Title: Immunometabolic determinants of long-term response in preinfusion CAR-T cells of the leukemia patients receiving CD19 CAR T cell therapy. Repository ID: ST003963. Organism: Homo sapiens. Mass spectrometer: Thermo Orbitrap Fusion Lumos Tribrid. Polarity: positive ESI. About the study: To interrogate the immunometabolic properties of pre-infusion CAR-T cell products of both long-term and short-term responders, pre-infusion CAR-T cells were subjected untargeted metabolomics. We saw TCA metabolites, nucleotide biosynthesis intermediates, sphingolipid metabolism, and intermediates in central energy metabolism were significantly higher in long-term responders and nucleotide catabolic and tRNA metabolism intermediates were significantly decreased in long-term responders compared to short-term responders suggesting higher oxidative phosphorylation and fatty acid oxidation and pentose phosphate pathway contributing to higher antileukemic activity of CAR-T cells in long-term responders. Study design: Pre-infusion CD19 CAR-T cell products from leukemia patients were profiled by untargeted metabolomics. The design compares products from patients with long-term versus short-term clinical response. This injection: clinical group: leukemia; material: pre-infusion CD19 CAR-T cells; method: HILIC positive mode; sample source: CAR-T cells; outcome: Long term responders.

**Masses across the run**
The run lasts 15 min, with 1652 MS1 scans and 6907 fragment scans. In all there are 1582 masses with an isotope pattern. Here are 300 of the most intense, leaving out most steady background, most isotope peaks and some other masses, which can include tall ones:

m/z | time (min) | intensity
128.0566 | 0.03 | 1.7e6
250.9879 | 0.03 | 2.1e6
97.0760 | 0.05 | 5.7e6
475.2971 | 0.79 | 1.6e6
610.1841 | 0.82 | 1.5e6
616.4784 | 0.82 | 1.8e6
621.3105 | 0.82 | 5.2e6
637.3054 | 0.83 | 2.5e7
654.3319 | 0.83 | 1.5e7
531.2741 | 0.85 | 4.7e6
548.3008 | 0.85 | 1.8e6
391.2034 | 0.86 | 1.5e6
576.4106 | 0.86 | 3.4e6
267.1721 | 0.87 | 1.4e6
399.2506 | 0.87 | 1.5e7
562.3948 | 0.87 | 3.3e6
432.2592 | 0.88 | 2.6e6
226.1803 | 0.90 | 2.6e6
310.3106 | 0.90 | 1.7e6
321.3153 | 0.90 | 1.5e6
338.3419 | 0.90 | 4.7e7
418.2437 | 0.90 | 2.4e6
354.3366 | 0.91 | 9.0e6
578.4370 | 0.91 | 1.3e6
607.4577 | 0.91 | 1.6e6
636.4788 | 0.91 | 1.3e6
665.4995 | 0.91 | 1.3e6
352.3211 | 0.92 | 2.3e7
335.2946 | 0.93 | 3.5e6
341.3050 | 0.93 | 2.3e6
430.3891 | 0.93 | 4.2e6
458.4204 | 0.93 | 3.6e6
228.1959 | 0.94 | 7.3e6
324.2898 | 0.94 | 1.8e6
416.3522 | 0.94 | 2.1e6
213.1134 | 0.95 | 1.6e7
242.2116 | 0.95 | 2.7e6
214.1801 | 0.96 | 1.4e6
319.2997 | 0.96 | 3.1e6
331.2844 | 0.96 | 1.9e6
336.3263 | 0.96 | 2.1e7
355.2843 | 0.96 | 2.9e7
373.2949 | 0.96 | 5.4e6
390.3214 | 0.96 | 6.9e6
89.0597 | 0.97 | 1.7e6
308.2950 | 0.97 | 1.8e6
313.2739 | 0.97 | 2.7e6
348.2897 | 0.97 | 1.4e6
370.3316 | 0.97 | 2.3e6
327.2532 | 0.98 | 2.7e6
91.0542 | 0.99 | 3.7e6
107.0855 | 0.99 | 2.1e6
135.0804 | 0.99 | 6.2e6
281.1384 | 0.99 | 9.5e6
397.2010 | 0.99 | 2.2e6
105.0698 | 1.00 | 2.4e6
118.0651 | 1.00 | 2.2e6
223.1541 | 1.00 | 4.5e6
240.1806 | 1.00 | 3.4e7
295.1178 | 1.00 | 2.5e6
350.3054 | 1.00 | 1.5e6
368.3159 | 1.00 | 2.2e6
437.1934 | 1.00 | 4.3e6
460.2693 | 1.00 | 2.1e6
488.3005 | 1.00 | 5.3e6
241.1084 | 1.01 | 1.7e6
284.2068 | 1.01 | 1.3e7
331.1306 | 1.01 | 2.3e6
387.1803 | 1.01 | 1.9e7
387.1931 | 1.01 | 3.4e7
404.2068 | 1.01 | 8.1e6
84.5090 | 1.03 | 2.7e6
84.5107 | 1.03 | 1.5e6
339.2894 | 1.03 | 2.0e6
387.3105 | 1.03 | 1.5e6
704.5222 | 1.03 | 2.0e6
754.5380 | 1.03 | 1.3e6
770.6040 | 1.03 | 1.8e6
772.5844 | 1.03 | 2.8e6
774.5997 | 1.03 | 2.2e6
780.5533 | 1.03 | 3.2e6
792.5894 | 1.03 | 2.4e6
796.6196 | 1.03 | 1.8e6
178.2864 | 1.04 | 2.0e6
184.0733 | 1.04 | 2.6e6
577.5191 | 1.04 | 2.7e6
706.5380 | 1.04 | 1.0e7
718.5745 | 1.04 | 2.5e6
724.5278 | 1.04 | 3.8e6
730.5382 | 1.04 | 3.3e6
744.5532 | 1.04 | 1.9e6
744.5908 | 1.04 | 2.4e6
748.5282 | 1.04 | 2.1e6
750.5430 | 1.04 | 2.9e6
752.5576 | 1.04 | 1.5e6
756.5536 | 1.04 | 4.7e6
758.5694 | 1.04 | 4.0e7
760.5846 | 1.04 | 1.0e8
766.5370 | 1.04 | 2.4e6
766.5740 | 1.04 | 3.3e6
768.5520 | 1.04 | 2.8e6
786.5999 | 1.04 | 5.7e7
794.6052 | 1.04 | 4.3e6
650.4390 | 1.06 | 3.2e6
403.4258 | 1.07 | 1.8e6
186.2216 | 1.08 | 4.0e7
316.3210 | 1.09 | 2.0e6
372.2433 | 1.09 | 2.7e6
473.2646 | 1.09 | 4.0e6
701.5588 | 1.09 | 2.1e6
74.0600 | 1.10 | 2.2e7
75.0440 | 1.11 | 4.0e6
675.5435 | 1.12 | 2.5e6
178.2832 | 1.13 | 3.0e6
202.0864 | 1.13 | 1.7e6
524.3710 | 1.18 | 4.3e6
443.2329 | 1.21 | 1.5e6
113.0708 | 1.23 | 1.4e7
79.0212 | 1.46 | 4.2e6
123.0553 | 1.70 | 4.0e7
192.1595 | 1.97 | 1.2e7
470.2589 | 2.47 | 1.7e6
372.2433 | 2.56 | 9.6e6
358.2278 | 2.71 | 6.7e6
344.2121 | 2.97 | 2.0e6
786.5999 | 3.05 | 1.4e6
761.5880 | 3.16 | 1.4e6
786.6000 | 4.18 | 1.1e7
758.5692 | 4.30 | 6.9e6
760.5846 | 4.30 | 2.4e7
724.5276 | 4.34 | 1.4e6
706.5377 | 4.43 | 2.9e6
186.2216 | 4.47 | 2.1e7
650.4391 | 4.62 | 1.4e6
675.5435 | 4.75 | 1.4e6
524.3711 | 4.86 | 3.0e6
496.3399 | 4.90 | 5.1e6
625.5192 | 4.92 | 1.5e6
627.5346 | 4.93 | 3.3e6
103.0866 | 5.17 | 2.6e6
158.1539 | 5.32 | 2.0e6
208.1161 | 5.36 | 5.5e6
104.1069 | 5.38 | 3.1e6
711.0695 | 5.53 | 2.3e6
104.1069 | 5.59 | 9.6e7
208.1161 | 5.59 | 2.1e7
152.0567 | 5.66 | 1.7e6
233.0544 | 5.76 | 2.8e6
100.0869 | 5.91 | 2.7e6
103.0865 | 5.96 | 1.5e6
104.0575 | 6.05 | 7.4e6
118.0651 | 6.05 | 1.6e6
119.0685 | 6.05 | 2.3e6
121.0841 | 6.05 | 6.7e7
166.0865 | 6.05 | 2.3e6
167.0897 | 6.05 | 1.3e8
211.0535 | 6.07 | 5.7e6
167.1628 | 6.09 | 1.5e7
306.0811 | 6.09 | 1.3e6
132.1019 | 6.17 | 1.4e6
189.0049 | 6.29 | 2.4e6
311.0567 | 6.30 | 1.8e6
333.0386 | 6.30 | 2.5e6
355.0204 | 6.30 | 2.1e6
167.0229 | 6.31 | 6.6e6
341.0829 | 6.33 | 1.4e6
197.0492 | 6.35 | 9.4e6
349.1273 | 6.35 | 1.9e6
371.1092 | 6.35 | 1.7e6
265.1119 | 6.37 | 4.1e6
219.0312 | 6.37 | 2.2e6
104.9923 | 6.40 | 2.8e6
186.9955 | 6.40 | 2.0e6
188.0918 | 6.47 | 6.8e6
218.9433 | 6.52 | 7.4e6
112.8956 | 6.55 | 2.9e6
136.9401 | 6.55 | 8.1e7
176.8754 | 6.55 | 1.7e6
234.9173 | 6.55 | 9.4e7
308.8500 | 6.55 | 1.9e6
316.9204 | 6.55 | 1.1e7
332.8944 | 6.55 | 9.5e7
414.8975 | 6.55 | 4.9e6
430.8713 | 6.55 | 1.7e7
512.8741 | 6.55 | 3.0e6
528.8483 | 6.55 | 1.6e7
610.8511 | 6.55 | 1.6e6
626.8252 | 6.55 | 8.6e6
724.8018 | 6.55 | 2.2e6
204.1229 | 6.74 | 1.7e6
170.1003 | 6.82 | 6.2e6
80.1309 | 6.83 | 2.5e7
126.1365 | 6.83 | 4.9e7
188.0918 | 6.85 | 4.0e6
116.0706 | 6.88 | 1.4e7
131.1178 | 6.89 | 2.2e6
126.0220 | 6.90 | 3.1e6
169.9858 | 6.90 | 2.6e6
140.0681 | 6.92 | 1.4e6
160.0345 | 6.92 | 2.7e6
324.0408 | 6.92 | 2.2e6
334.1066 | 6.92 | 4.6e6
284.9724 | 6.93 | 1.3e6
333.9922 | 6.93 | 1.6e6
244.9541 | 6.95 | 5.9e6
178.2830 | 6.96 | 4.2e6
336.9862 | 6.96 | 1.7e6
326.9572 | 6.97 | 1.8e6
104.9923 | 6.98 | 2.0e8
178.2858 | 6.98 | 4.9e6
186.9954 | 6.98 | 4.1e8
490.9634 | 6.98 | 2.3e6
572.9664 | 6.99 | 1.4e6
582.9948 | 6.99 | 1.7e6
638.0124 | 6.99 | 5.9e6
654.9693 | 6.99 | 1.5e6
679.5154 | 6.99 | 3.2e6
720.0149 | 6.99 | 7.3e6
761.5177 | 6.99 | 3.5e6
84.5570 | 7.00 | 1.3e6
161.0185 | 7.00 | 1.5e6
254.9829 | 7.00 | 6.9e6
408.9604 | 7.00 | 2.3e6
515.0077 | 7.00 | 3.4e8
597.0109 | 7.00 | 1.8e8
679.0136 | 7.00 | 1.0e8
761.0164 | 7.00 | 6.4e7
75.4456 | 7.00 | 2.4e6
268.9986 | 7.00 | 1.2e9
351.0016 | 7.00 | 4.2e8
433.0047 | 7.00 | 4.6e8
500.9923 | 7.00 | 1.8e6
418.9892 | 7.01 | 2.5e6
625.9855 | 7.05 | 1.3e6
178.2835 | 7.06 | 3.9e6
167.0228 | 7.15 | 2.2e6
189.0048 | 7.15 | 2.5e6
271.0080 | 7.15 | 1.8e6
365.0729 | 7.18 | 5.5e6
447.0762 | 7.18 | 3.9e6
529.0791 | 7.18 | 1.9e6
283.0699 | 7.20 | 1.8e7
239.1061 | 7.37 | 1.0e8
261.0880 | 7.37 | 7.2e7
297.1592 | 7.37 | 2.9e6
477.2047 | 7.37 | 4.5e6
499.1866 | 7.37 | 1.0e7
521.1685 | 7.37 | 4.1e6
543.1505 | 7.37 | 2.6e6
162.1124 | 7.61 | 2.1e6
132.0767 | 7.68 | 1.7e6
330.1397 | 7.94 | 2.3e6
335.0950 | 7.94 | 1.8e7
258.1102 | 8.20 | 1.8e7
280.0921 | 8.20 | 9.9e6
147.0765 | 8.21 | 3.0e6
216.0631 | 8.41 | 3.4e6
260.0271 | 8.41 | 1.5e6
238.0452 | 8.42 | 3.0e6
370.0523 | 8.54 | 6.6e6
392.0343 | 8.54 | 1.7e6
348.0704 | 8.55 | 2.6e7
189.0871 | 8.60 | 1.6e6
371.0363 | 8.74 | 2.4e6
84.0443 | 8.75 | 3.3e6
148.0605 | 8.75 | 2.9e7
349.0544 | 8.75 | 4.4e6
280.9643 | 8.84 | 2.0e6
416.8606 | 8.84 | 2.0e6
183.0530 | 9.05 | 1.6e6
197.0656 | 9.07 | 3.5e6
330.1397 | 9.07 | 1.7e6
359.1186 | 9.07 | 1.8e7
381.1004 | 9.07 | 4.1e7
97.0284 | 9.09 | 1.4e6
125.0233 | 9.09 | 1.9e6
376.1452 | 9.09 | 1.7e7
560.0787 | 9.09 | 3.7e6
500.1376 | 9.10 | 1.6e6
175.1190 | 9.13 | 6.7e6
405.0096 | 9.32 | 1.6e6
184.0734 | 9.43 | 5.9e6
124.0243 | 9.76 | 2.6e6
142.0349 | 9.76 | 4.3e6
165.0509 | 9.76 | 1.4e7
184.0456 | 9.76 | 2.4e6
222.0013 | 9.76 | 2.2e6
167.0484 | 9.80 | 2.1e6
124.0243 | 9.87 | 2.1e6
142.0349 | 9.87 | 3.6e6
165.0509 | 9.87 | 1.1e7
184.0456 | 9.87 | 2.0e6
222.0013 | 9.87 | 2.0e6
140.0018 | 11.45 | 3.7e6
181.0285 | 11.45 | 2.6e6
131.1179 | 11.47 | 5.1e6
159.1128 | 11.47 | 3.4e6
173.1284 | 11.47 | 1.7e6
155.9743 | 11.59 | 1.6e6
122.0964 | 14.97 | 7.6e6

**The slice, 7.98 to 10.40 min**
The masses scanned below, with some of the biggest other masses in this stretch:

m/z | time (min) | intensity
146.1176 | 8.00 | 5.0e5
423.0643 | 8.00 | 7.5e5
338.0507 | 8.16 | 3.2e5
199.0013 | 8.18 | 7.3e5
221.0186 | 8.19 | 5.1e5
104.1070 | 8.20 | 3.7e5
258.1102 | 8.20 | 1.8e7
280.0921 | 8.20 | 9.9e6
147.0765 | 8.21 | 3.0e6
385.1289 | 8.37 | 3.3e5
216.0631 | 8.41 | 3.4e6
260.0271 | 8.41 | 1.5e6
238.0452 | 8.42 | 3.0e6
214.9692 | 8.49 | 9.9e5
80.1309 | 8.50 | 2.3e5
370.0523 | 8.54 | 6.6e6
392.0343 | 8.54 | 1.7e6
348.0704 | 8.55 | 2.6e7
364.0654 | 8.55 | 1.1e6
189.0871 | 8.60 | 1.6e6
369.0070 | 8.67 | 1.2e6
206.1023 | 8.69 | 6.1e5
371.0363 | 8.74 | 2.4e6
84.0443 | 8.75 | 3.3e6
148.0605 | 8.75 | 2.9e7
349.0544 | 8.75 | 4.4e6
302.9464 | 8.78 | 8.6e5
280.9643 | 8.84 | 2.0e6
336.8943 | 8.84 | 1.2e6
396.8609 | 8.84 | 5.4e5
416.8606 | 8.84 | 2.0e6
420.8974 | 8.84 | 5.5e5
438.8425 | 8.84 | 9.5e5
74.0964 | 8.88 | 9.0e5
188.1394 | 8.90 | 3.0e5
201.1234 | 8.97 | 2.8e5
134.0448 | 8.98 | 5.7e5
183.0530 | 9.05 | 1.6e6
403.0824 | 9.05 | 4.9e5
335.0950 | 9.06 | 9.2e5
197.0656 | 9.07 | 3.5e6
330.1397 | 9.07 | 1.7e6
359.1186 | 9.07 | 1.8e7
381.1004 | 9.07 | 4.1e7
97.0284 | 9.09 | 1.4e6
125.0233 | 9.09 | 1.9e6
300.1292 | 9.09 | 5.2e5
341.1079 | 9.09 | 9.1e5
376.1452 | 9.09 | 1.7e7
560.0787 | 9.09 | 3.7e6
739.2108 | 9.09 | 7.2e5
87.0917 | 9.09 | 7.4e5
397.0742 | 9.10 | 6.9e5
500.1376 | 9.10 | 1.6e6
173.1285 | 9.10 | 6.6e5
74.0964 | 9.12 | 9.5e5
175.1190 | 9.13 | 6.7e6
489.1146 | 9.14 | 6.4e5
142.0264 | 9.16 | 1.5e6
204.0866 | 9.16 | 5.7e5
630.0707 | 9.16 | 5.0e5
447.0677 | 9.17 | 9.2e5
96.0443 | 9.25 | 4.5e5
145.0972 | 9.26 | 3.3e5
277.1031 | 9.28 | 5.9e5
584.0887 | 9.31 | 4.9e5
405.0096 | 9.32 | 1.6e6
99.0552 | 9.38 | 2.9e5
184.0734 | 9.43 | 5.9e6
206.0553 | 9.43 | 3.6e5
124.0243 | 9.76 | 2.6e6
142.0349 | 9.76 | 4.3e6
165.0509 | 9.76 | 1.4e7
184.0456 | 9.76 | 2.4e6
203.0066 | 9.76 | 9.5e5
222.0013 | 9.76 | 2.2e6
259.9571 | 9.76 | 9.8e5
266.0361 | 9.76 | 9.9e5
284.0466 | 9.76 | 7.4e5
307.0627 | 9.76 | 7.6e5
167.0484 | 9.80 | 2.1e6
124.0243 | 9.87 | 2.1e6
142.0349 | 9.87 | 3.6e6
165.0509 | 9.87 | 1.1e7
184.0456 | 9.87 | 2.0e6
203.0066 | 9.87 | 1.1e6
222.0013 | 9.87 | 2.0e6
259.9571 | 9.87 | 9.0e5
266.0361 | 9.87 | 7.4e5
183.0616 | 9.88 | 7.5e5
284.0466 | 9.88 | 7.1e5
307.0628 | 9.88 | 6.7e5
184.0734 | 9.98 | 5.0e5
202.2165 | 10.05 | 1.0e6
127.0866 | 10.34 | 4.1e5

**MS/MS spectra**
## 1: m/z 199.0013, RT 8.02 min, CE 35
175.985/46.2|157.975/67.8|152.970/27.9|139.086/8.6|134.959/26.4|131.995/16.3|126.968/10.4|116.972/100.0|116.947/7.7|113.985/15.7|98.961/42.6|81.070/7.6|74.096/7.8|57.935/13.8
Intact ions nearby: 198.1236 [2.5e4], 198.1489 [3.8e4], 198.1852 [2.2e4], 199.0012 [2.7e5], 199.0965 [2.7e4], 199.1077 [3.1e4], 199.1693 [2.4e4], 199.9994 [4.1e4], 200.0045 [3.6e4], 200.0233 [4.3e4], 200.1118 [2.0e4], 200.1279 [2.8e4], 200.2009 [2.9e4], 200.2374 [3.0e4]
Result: Likely inorganic or metal-containing ion.

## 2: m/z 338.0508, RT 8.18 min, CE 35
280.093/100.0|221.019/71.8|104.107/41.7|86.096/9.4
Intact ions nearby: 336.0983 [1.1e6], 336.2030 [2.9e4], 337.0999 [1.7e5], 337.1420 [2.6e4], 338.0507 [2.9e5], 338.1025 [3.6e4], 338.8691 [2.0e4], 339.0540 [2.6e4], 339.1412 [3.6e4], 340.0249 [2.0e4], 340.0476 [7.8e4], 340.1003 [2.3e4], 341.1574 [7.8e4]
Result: Small ions: 104.107 C5H14NO+, 86.096 C5H12N+. Often a marker: 104.107 (choline); isomers are possible. Formula: undetermined. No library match.

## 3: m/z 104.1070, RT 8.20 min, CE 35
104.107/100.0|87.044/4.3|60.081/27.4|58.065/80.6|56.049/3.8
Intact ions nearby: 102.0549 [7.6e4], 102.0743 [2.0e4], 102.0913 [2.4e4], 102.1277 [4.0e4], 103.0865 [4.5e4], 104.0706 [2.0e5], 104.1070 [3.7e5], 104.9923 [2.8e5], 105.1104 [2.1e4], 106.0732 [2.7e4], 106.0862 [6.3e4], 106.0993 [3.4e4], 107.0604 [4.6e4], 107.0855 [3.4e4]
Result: Fragment formulas: 60.081 C3H10N+, 58.065 C3H8N+, 56.049 C3H6N+. Composition C5H14NO+; not identified further. Class: Organonitrogen compounds. May be an in-source fragment.

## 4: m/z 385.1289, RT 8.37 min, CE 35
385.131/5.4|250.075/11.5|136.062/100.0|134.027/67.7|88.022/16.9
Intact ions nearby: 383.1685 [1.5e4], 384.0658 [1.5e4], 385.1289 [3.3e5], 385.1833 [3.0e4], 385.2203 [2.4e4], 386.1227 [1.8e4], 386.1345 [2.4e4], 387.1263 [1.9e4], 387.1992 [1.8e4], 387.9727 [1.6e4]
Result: Fragments: 136.062 C5H6N5+, 134.027 C4H8NO2S+, 88.022 C3H6NS+. Best structure, with high confidence: S-adenosylhomocysteine, Nc1ncnc2c1ncn2C1OC(CSCCC(N)C(=O)O)C(O)C1O (C14H20N6O5S, [M+H]+). Class: 5'-deoxyribonucleosides.
Chance of each structure for C14H20N6O5S [M+H]+:
S-adenosylhomocysteine, Nc1ncnc2c1ncn2C1OC(CSCCC(N)C(=O)O)C(O)C1O 0.91
other 0.09

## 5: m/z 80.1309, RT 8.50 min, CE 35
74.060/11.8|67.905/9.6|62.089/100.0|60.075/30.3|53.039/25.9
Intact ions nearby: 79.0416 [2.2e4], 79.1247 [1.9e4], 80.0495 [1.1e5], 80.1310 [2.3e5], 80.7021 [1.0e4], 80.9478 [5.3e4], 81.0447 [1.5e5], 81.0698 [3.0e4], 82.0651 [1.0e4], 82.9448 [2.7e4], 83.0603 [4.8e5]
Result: Formula: undetermined. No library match.

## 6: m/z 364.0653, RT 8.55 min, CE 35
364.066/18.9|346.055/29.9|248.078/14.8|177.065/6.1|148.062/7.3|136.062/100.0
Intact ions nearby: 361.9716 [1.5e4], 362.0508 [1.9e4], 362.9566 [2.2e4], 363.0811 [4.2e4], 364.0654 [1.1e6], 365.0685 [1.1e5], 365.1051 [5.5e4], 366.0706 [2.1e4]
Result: Likely formula C10H14N5O8P ([M+H]+, ion C10H15N5O8P+).
Chance of each structure for C10H14N5O8P [M+H]+:
Fosdenopterin, Nc1nc2c(c(=O)[nH]1)NC1C(N2)OC2COP(=O)(O)OC2C1(O)O 0.07
Nc1ncnc2c1ncn2C1(O)OC(COP(=O)(O)O)C(O)C1O (in silico) 0.03
other 0.90

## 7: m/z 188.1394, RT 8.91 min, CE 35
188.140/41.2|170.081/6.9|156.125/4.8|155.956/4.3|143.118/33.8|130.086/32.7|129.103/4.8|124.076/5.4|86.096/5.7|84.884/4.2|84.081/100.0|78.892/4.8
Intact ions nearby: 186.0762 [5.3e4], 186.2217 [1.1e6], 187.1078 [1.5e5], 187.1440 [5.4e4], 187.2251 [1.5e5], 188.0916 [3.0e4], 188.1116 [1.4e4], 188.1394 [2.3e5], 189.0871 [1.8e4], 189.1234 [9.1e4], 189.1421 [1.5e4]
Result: Losses from the precursor: CH3NO to 143.118. [M+H]+ of C8H17N3O2; best candidate, uncertain: NIL, CC(=N)NCCCCC(N)C(=O)O. Class: Carboxylic acids and derivatives.
Chance of each structure for C8H17N3O2 [M+H]+:
NIL, CC(=N)NCCCCC(N)C(=O)O 0.58
other 0.42

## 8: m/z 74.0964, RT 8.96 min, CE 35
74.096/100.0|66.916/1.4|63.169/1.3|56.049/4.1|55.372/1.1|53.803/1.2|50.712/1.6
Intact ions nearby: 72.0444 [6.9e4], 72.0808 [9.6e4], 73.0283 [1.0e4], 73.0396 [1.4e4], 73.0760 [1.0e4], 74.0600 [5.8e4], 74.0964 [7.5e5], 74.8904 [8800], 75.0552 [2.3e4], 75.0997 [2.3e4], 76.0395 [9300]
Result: Composition C4H12N+; not identified further. This scan alone may not settle the call.

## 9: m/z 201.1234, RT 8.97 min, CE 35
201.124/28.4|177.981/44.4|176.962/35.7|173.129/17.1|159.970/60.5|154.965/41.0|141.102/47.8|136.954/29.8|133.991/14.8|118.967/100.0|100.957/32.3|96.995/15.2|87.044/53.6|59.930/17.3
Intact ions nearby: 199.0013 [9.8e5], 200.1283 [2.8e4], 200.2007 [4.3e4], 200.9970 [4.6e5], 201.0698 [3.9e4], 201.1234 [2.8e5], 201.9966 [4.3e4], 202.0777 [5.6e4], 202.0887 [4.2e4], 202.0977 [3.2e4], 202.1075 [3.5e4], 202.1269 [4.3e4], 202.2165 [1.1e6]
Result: Losses from the precursor: C2H4O2 to 141.102. Fragment formulas: 173.129 C8H17N2O2+, 141.102 C7H13N2O+, 87.044 C4H7O2+. Best ion formula, uncertain: C9H17N2O3+. Much of the strong signal is not assigned to this ion. The spectrum may be mixed.

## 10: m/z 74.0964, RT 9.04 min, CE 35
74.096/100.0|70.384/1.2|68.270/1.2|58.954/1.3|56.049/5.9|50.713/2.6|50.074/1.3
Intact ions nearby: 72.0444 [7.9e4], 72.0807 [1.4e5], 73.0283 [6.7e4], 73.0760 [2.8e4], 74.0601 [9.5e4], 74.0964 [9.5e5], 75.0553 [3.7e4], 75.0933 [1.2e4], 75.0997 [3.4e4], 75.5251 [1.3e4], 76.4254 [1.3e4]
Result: Best ion formula, uncertain: C4H12N+. May be an in-source fragment.

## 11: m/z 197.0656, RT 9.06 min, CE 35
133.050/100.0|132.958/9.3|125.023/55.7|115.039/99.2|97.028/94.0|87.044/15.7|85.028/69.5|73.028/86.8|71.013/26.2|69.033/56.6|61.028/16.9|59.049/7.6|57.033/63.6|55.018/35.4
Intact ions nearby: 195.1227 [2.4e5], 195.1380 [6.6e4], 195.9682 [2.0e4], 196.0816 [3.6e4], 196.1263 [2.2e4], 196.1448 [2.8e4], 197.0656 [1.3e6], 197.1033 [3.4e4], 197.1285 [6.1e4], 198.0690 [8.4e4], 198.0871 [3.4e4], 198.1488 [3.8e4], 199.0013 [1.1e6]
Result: Losses from the precursor: CH2O2 + H2O to 133.050. Likely Gluconic acid, O=C(O)C(O)C(O)C(O)C(O)CO or a close isomer (C6H12O7, [M+H]+).

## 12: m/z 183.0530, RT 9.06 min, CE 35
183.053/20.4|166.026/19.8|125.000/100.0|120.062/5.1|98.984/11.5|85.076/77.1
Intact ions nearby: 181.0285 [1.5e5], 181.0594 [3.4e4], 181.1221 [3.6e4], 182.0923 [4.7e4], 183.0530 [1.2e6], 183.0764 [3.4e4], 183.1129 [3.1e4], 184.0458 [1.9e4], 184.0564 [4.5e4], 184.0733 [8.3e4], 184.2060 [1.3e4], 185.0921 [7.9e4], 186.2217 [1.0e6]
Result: Losses from the precursor: NH3 to 166.026, H3PO4 to 85.076. Assigned ions: 166.026 C4H9NO4P+, 125.000 C2H6O4P+, 85.076 C4H9N2+. Best ion formula, uncertain: C4H12N2O4P+.

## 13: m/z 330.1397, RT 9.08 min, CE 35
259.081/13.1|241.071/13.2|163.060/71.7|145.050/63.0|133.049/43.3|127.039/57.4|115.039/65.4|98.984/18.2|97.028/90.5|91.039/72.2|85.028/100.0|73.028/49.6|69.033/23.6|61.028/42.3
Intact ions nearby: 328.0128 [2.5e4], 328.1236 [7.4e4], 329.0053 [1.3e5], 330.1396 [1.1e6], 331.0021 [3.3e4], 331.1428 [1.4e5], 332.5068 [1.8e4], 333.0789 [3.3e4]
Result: Assigned ions: 97.028 C5H5O2+, 91.039 C3H7O3+, 85.028 C4H5O2+. Likely formula C11H20O10 ([M+NH4]+, ion C11H24NO10+). Class: Organooxygen compounds.
Chance of each structure for C11H20O10 [M+NH4]+:
Vicianose, OC1COC(OCC2OC(O)C(O)C(O)C2O)C(O)C1O 0.14
Glcp-(1<->1)-Xylp, OCC1OC(OC2OCC(O)C(O)C2O)C(O)C(O)C1O 0.07
Galactose-beta-1,4-xylose, OCC1OC(OC2COC(O)C(O)C2O)C(O)C(O)C1O 0.07
sambubiose, OCC1OC(O)C(OC2OCC(O)C(O)C2O)C(O)C1O 0.04
beta-Gal-(1->3)-Ara, OCC1OC(OC2C(O)COC(O)C2O)C(O)C(O)C1O 0.04
other 0.64

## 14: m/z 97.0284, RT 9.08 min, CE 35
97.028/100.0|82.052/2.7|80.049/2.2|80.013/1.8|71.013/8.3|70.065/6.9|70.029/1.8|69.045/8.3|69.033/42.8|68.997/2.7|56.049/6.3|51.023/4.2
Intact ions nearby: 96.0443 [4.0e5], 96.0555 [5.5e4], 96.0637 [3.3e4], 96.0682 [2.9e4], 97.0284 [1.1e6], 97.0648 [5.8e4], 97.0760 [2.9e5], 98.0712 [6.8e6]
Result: Comes out with scan 11, whose fragments include this mass, so it may be a piece formed before the scan. From this scan alone: Losses from the precursor: CO to 69.033. Small ions: 71.013 C3H3O2+, 69.033 C4H5O+, 51.023 C4H3+. Formula: undetermined. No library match.

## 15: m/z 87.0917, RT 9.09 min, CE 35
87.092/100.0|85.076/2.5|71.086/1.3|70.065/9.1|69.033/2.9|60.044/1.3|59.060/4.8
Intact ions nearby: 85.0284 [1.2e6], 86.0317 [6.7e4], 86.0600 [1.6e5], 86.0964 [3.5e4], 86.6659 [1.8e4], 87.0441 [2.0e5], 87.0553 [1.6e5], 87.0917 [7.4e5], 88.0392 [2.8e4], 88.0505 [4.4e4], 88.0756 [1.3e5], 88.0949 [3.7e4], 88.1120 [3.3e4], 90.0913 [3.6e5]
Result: Losses from the precursor: NH3 to 70.065, C2H4 to 59.060. [M+H]+ of C4H10N2, probably Piperazine, C1CNCCN1.
Chance of each structure for C4H10N2 [M+H]+:
Piperazine, C1CNCCN1 0.79
other 0.21

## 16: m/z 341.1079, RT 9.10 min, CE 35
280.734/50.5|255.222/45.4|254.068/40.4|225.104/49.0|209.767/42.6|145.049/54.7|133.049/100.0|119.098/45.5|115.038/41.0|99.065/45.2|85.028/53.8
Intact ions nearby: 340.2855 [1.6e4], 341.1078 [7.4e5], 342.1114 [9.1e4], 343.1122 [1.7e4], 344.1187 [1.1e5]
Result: Fragments: 145.049 C6H9O4+, 133.049 C5H9O4+, 115.038 C5H7O3+, 85.028 C4H5O2+. Best ion formula, uncertain: C12H21O11+.

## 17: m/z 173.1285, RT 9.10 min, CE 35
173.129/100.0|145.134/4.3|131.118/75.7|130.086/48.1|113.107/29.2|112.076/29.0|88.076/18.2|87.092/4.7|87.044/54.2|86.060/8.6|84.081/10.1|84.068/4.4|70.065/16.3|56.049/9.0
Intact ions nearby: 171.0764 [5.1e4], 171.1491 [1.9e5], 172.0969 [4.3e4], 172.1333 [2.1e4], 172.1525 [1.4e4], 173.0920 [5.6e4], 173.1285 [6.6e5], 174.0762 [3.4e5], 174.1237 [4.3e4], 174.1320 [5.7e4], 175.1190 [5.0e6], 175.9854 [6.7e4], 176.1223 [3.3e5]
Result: Losses from the precursor: C2H2O to 131.118, C2H4O2 to 113.107. [M+H]+ of C8H16N2O2; a weak lead is 1-[4-(2-hydroxyethyl)piperazin-1-yl]ethanone, CC(=O)N1CCN(CCO)CC1 or something close to it.
Chance of each structure for C8H16N2O2 [M+H]+:
1-[4-(2-hydroxyethyl)piperazin-1-yl]ethanone, CC(=O)N1CCN(CCO)CC1 0.40
2-piperazin-1-ylethyl acetate, CC(=O)OCCN1CCNCC1 0.11
other 0.49

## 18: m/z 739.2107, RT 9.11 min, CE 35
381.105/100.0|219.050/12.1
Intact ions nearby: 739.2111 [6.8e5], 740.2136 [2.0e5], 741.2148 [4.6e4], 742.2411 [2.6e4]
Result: Best ion formula, uncertain: C24H44NaO24+. This ion alone may not settle the call.

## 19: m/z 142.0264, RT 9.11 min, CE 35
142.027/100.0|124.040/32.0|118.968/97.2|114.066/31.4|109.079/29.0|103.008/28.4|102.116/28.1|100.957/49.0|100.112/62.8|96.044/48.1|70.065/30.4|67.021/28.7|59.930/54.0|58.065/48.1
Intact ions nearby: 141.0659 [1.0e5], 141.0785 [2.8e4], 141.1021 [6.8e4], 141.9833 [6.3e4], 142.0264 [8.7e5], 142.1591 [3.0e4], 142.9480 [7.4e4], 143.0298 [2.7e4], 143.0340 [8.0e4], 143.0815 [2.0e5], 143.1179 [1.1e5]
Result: Likely inorganic or metal-containing ion.

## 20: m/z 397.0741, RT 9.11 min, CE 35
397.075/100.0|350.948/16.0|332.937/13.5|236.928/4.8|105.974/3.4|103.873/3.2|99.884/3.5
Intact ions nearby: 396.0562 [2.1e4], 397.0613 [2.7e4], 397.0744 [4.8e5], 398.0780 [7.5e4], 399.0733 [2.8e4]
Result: Composition C12H22KO12+; not identified further. This ion alone may not settle the call.

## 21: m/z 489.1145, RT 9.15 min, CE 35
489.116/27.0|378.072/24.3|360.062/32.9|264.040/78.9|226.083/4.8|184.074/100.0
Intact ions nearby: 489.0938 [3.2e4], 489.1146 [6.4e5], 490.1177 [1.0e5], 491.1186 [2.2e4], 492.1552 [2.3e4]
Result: Fragments: 378.072 C10H22NO10P2+, 360.062 C10H20NO9P2+, 184.074 C5H15NO4P+. [M]+ of Citicoline (C14H27N4O11P2); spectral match. C[N+](C)(C)CCOP(=O)(O)OP(=O)(O)OCC1OC(n2ccc(N)nc2=O)C(O)C1O

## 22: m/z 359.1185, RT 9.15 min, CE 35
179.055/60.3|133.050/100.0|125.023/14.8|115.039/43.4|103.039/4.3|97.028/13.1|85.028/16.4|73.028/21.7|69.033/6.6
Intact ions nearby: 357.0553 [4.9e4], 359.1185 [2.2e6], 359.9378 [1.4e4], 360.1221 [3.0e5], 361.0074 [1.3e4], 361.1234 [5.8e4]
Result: The precursor loses C6H12O6 (a hexose) to 179.055. Level 2: Lactobionic acid | C12H22O12 | [M+H]+ | O=C(O)C(O)C(O)C(OC1OC(CO)C(O)C(O)C1O)C(O)CO A positional isomer or stereoisomer could give the same spectrum.

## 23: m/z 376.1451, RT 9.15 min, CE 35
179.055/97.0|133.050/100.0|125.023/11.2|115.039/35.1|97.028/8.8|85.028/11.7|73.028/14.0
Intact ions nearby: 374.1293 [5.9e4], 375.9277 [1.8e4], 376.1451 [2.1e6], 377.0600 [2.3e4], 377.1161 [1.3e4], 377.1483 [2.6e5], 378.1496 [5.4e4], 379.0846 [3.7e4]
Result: Elutes with scan 22, and together they fit one molecule, C12H22O12, as [M+H]+ there and [M+NH4]+ here. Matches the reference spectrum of Lactobionic acid. Formula C12H22O12, ion [M+NH4]+, structure O=C(O)C(O)C(O)C(OC1OC(CO)C(O)C(O)C1O)C(O)CO. A positional isomer or stereoisomer could give the same spectrum. (Lipids and lipid-like molecules > Fatty Acyls)

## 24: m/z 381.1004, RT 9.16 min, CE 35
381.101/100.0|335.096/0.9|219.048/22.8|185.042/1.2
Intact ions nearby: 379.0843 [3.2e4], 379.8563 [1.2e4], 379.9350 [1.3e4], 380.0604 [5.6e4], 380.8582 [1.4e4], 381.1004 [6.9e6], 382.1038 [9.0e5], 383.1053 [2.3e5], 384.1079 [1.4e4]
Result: Appears at about the same time as scan 22, and together they fit one molecule, C12H22O12, as [M+H]+ there and [M+Na]+ here. Losses from the precursor: C6H10O5 to 219.048. [M+Na]+ of C12H22O12; a weak lead is Lactobionic acid, O=C(O)C(O)C(O)C(OC1OC(CO)C(O)C(O)C1O)C(O)CO or something close to it.

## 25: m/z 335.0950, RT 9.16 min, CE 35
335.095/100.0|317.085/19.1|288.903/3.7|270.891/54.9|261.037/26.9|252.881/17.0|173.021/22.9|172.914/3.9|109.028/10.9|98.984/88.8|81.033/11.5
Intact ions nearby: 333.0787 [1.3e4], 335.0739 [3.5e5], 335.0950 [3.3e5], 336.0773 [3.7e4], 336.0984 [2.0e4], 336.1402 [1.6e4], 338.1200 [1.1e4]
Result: Elutes with scan 13, and together they fit one molecule, C11H20O10, as [M+NH4]+ there and [M+Na]+ here. So this ion is probably C11H20NaO10+.

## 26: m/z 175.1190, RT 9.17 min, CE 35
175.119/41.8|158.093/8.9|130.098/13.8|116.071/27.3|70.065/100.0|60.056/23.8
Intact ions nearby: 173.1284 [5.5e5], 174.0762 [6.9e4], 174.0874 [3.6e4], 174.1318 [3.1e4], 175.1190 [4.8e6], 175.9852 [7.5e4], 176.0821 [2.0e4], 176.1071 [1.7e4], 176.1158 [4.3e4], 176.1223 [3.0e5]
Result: Neutral formula C6H14N4O2 ([M+H]+); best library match Arginine, SMILES N=C(N)NCCCC(N)C(=O)O.

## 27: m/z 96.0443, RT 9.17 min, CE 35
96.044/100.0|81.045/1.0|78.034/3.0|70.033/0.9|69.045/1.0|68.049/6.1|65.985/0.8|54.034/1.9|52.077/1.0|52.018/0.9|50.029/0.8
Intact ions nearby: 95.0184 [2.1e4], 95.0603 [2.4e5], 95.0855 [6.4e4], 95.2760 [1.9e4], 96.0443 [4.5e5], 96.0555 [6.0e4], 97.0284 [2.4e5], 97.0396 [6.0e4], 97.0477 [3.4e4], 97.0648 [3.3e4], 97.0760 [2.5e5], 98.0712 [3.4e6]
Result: Composition C5H6NO+; not identified further. May be an in-source fragment.

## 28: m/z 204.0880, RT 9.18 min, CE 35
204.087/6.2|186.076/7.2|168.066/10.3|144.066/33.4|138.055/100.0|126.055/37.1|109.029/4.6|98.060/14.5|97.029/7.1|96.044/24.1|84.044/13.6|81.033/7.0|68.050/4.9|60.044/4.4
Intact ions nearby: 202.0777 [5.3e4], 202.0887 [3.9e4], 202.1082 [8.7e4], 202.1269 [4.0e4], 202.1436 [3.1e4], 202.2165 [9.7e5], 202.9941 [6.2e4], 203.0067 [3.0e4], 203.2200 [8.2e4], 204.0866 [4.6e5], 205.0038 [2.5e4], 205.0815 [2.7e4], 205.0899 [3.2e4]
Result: Losses from the precursor: C2H4O2 to 144.066. Small ions: 144.066 C6H10NO3+, 138.055 C7H8NO2+, 126.055 C6H8NO2+, 98.060 C5H8NO+, 96.044 C5H6NO+. Formula: undetermined. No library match.

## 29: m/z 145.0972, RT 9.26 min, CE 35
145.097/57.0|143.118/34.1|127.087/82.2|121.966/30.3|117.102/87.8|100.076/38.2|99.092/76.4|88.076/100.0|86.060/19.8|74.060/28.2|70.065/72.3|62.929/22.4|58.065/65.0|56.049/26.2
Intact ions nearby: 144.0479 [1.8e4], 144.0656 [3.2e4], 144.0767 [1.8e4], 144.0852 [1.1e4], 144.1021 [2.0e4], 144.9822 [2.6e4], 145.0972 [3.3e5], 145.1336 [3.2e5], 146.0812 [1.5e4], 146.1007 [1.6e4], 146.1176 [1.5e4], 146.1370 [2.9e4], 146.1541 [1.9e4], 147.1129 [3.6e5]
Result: Peaks explained: 127.087 C6H11N2O+, 117.102 C5H13N2O+, 88.076 C4H10NO+. Likely formula C6H12N2O2 ([M+H]+, ion C6H13N2O2+). Class: Carboxylic acids and derivatives.
Chance of each structure for C6H12N2O2 [M+H]+:
1-(2-hydroxyethyl)piperazin-2-one, O=C1CNCCN1CCO 0.34
4-(2-hydroxyethyl)piperazin-2-one, O=C1CN(CCO)CCN1 0.10
other 0.56

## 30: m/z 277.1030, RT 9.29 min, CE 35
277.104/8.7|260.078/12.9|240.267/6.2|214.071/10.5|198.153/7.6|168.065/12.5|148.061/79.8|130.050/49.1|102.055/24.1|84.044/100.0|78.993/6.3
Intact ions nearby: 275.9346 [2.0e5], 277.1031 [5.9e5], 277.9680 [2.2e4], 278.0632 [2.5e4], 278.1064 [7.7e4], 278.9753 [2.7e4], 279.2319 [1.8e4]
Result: Fragment formulas: 148.061 C5H10NO4+, 130.050 C5H8NO3+, 84.044 C4H6NO+. Neutral formula C10H16N2O7 ([M+H]+); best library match .gamma.-Glutamyl-L-glutamic Acid, SMILES NC(CCC(=O)NC(CCC(=O)O)C(=O)O)C(=O)O.

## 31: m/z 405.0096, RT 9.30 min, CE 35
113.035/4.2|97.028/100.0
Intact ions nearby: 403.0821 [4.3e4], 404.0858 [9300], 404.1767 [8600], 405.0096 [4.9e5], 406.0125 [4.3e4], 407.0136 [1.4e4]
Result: Fragment formulas: 113.035 C4H5N2O2+, 97.028 C5H5O2+. Putatively Uridine 5'-diphosphate (C9H14N2O12P2, [M+H]+): O=c1nc(O)ccn1C1OC(COP(=O)(O)OP(=O)(O)O)C(O)C1O. Belongs to Pyrimidine nucleotides.

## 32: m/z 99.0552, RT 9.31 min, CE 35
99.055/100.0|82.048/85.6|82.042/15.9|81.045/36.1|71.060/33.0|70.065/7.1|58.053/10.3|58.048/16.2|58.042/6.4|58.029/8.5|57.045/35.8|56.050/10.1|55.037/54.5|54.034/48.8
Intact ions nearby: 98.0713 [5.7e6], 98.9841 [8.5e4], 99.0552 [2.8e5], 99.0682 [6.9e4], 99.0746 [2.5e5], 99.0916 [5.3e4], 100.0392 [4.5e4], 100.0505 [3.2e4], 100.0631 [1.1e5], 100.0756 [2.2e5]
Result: Losses from the precursor: H2O to 81.045, CO to 71.060, C2H2O to 57.045, CH3NO to 54.034. Likely formula C4H6N2O ([M+H]+, ion C4H7N2O+). This scan alone may not settle the call. The spectrum may be mixed.

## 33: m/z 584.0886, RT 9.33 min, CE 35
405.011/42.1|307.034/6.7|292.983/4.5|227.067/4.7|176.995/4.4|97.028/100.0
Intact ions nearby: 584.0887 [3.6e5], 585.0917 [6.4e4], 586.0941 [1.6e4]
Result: Fragments: 307.034 C7H17O9P2+, 97.028 C5H5O2+. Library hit: Uridine diphosphate glucose; C15H24N2O17P2; [M+NH4]+; C1(O)C(O)C(CO)OC(OP(=O)(O)OP(=O)(O)OCC2OC(n3ccc(O)nc3=O)C(O)C2O)C1O. A positional isomer or stereoisomer could give the same spectrum. (Nucleosides, nucleotides, and analogues / Pyrimidine nucleotides)

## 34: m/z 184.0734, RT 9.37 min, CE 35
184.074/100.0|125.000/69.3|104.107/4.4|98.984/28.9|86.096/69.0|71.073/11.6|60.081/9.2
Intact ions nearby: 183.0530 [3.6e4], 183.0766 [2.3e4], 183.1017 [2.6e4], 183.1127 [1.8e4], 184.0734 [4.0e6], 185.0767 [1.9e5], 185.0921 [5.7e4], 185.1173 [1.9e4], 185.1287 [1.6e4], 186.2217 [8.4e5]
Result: Peaks explained: 125.000 C2H6O4P+, 86.096 C5H12N+. Composition C5H15NO4P+; not identified further.

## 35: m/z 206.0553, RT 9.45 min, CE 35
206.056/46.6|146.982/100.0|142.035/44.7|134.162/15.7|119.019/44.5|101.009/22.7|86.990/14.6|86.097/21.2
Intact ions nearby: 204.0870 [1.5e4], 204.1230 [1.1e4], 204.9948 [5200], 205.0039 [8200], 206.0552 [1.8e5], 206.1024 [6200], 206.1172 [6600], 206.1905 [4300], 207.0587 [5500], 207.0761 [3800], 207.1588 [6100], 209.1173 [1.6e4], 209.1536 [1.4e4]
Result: Losses from the precursor: C3H9N to 146.982. [M+Na]+ of C5H14NO4P, probably Phosphocholine, C[N+](C)(C)CCOP(=O)([O-])O.

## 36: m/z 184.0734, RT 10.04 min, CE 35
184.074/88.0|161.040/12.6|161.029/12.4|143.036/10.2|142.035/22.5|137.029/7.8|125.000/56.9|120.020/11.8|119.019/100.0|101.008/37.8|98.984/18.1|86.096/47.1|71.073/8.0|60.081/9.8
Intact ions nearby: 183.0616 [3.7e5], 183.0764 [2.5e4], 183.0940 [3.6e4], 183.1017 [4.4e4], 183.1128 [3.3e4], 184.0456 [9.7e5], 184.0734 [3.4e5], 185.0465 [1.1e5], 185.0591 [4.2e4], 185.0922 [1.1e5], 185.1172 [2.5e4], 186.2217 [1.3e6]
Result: Losses from the precursor: C3H9N to 125.000, H3PO4 to 86.096. Composition C5H15NO4P+; not identified further. The spectrum may be mixed.

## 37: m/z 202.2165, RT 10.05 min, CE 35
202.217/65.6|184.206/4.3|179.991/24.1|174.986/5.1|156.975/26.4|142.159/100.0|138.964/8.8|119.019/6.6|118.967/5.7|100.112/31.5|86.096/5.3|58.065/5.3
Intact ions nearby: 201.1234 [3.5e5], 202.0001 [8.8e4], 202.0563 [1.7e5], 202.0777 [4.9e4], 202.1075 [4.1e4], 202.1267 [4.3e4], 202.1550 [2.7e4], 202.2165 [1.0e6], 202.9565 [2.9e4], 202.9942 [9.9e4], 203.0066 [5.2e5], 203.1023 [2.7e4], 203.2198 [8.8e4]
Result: Fragments: 142.159 C9H20N+, 100.112 C6H14N+, 86.096 C5H12N+, 58.065 C3H8N+. Likely formula C12H27NO ([M+H]+, ion C12H28NO+). Class: Organonitrogen compounds.
Chance of each structure for C12H27NO [M+H]+:
4-(dibutylamino)butan-2-ol, CCCCN(CCCC)CCC(C)O (in silico) 0.15
other 0.85

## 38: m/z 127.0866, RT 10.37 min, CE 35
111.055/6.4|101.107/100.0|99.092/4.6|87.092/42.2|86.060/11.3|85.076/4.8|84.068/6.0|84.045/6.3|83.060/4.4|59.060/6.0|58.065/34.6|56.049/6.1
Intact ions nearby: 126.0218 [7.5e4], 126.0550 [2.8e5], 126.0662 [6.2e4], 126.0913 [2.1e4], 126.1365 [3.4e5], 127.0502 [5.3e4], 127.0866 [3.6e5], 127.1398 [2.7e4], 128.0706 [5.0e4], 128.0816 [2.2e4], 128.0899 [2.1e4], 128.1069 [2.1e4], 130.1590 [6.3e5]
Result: Assigned ions: 111.055 C5H7N2O+, 86.060 C4H8NO+, 84.045 C4H6NO+, 59.060 C2H7N2+, 58.065 C3H8N+, 56.049 C3H6N+. Composition C6H11N2O+; not identified further. May be an in-source fragment. Much of the strong signal is not assigned to this ion.

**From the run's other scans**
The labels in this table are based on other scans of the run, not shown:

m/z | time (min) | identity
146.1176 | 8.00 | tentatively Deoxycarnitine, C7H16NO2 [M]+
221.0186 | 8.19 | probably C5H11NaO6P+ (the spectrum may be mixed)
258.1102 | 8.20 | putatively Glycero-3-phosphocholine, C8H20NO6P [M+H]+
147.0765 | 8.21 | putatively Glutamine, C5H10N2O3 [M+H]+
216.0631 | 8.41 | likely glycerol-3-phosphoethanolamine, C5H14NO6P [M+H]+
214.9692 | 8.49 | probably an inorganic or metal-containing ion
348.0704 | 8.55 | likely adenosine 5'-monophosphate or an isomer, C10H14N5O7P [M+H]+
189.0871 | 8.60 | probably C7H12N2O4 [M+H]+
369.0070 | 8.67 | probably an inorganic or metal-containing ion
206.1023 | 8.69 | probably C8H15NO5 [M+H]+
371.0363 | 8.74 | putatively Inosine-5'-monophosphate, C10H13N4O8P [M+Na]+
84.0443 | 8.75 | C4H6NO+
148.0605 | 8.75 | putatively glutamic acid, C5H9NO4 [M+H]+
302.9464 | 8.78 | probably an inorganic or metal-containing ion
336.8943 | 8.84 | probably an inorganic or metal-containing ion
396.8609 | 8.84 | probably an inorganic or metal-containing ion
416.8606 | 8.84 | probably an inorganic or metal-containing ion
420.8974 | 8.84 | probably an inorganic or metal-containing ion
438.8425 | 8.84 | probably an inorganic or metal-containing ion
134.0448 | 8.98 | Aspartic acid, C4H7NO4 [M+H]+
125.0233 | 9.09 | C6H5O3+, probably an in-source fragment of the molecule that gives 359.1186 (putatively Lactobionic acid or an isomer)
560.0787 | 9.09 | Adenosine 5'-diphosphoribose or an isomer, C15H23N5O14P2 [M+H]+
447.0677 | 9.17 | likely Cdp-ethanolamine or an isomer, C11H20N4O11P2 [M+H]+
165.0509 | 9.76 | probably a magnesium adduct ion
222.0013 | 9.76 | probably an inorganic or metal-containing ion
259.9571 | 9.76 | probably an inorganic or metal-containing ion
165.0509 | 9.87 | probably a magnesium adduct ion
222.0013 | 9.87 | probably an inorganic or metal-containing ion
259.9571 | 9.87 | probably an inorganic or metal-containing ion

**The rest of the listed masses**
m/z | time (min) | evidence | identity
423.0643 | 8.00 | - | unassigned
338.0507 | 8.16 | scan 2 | unassigned
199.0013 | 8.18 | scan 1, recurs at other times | probably an inorganic or metal-containing ion (perhaps background, or a peak's tail)
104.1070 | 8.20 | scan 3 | C5H14NO+
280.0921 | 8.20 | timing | probably [M+Na]+ of the molecule that gives 258.1102 (putatively Glycero-3-phosphocholine)
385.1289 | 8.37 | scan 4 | S-adenosylhomocysteine, C14H20N6O5S [M+H]+
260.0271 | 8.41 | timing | probably [M+2Na-H]+ of the molecule that gives 216.0631 (likely glycerol-3-phosphoethanolamine)
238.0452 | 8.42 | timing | probably [M+Na]+ of the molecule that gives 216.0631 (likely glycerol-3-phosphoethanolamine)
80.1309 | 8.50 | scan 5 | unassigned
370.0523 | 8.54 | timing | probably [M+Na]+ of the molecule that gives 348.0704 (likely adenosine 5'-monophosphate or an isomer)
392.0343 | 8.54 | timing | probably [M+2Na-H]+ of the molecule that gives 348.0704 (likely adenosine 5'-monophosphate or an isomer)
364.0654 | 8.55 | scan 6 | probably C10H14N5O8P [M+H]+
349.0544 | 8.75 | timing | probably [M+H]+ of the molecule that gives 371.0363 (putatively Inosine-5'-monophosphate)
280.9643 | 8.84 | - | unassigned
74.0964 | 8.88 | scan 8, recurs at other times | probably C4H12N+ (perhaps background, or a peak's tail)
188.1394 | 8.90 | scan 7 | tentatively NIL, C8H17N3O2 [M+H]+
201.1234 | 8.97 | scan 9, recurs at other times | tentatively C9H17N2O3+ (the spectrum may be mixed) (perhaps background, or a peak's tail)
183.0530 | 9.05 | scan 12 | tentatively C4H12N2O4P+
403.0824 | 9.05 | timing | probably [M+2Na-H]+ of the molecule that gives 359.1186 (putatively Lactobionic acid or an isomer)
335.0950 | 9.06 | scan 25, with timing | probably [M+Na]+ of the molecule that gives 330.1397 (C11H20O10)
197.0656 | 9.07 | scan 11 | likely Gluconic acid or an isomer, C6H12O7 [M+H]+
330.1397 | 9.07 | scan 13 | probably C11H20O10 [M+NH4]+
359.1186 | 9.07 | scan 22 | putatively Lactobionic acid or an isomer, C12H22O12 [M+H]+
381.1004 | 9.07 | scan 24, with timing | probably [M+Na]+ of the molecule that gives 359.1186 (putatively Lactobionic acid or an isomer)
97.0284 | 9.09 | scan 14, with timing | probably an in-source fragment of the molecule that gives 359.1186 (putatively Lactobionic acid or an isomer)
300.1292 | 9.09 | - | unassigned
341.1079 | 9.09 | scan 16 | tentatively C12H21O11+
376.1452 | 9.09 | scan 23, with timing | probably [M+NH4]+ of the molecule that gives 359.1186 (putatively Lactobionic acid or an isomer)
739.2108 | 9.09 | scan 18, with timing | probably [2M+Na]+ of the molecule that gives 359.1186 (putatively Lactobionic acid or an isomer)
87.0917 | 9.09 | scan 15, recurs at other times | likely Piperazine, C4H10N2 [M+H]+ (perhaps background, or a peak's tail)
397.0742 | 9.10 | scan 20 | probably C12H22KO12+
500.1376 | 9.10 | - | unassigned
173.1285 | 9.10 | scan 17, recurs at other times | tentatively 1-[4-(2-hydroxyethyl)piperazin-1-yl]ethanone or an isomer, C8H16N2O2 [M+H]+ (perhaps background, or a peak's tail)
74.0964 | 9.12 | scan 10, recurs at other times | tentatively C4H12N+ (perhaps background, or a peak's tail)
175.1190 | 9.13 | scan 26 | putatively Arginine, C6H14N4O2 [M+H]+
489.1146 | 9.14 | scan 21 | putatively Citicoline, C14H27N4O11P2 [M]+
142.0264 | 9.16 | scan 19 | probably an inorganic or metal-containing ion
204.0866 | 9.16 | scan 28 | unassigned
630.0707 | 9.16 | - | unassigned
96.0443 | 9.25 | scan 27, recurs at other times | C5H6NO+ (perhaps background, or a peak's tail)
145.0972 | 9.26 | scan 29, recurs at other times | probably C6H12N2O2 [M+H]+ (perhaps background, or a peak's tail)
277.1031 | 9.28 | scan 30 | putatively .gamma.-Glutamyl-L-glutamic Acid, C10H16N2O7 [M+H]+
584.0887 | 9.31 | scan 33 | putatively Uridine diphosphate glucose or an isomer, C15H24N2O17P2 [M+NH4]+
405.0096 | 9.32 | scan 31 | putatively Uridine 5'-diphosphate, C9H14N2O12P2 [M+H]+
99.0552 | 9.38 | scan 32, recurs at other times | probably C4H6N2O [M+H]+ (the spectrum may be mixed) (perhaps background, or a peak's tail)
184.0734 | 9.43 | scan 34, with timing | probably [M+H]+ of the molecule that gives 206.0553 (likely Phosphocholine)
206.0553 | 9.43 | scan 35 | likely Phosphocholine, C5H14NO4P [M+Na]+
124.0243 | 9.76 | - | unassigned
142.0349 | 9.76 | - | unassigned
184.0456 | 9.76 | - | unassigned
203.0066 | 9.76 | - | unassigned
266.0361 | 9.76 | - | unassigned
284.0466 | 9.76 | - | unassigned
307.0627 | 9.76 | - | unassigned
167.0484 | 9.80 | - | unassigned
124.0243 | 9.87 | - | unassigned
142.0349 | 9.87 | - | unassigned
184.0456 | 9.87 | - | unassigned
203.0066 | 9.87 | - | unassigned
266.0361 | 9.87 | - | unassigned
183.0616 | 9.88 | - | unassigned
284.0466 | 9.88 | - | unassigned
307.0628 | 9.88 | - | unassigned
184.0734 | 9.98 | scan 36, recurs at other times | probably C5H15NO4P+ (the spectrum may be mixed) (perhaps background, or a peak's tail)
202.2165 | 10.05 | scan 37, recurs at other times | probably C12H27NO [M+H]+ (perhaps background, or a peak's tail)
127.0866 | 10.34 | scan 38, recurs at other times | probably C6H11N2O+ (the spectrum may be mixed) (perhaps background, or a peak's tail)

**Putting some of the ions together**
- At 8.20 min, 2 masses probably come from one molecule, putatively Glycero-3-phosphocholine (C8H20NO6P): 258.1102 [M+H]+ and 280.0921 [M+Na]+.
- At 8.41 min, 3 masses probably come from one molecule, likely glycerol-3-phosphoethanolamine (C5H14NO6P): 216.0631 [M+H]+, 238.0452 [M+Na]+ and 260.0271 [M+2Na-H]+.
- At 8.55 min, 3 masses probably come from one molecule, likely adenosine 5'-monophosphate or an isomer (C10H14N5O7P): 348.0704 [M+H]+, 370.0523 [M+Na]+ and 392.0343 [M+2Na-H]+.
- At 8.74 min, 2 masses probably come from one molecule, putatively Inosine-5'-monophosphate (C10H13N4O8P): 371.0363 [M+Na]+ and 349.0544 [M+H]+.
- At 9.07 min, 7 masses probably come from one molecule, putatively Lactobionic acid or an isomer (C12H22O12): 359.1186 [M+H]+, 381.1004 [M+Na]+, 376.1452 [M+NH4]+, 403.0824 [M+2Na-H]+, 739.2108 [2M+Na]+, 97.0284 fragment and 125.0233 fragment.
- At 9.07 min, 2 masses probably come from one molecule, C11H20O10: 330.1397 [M+NH4]+ and 335.0950 [M+Na]+.
- At 9.43 min, 2 masses probably come from one molecule, likely Phosphocholine (C5H14NO4P): 206.0553 [M+Na]+ and 184.0734 [M+H]+.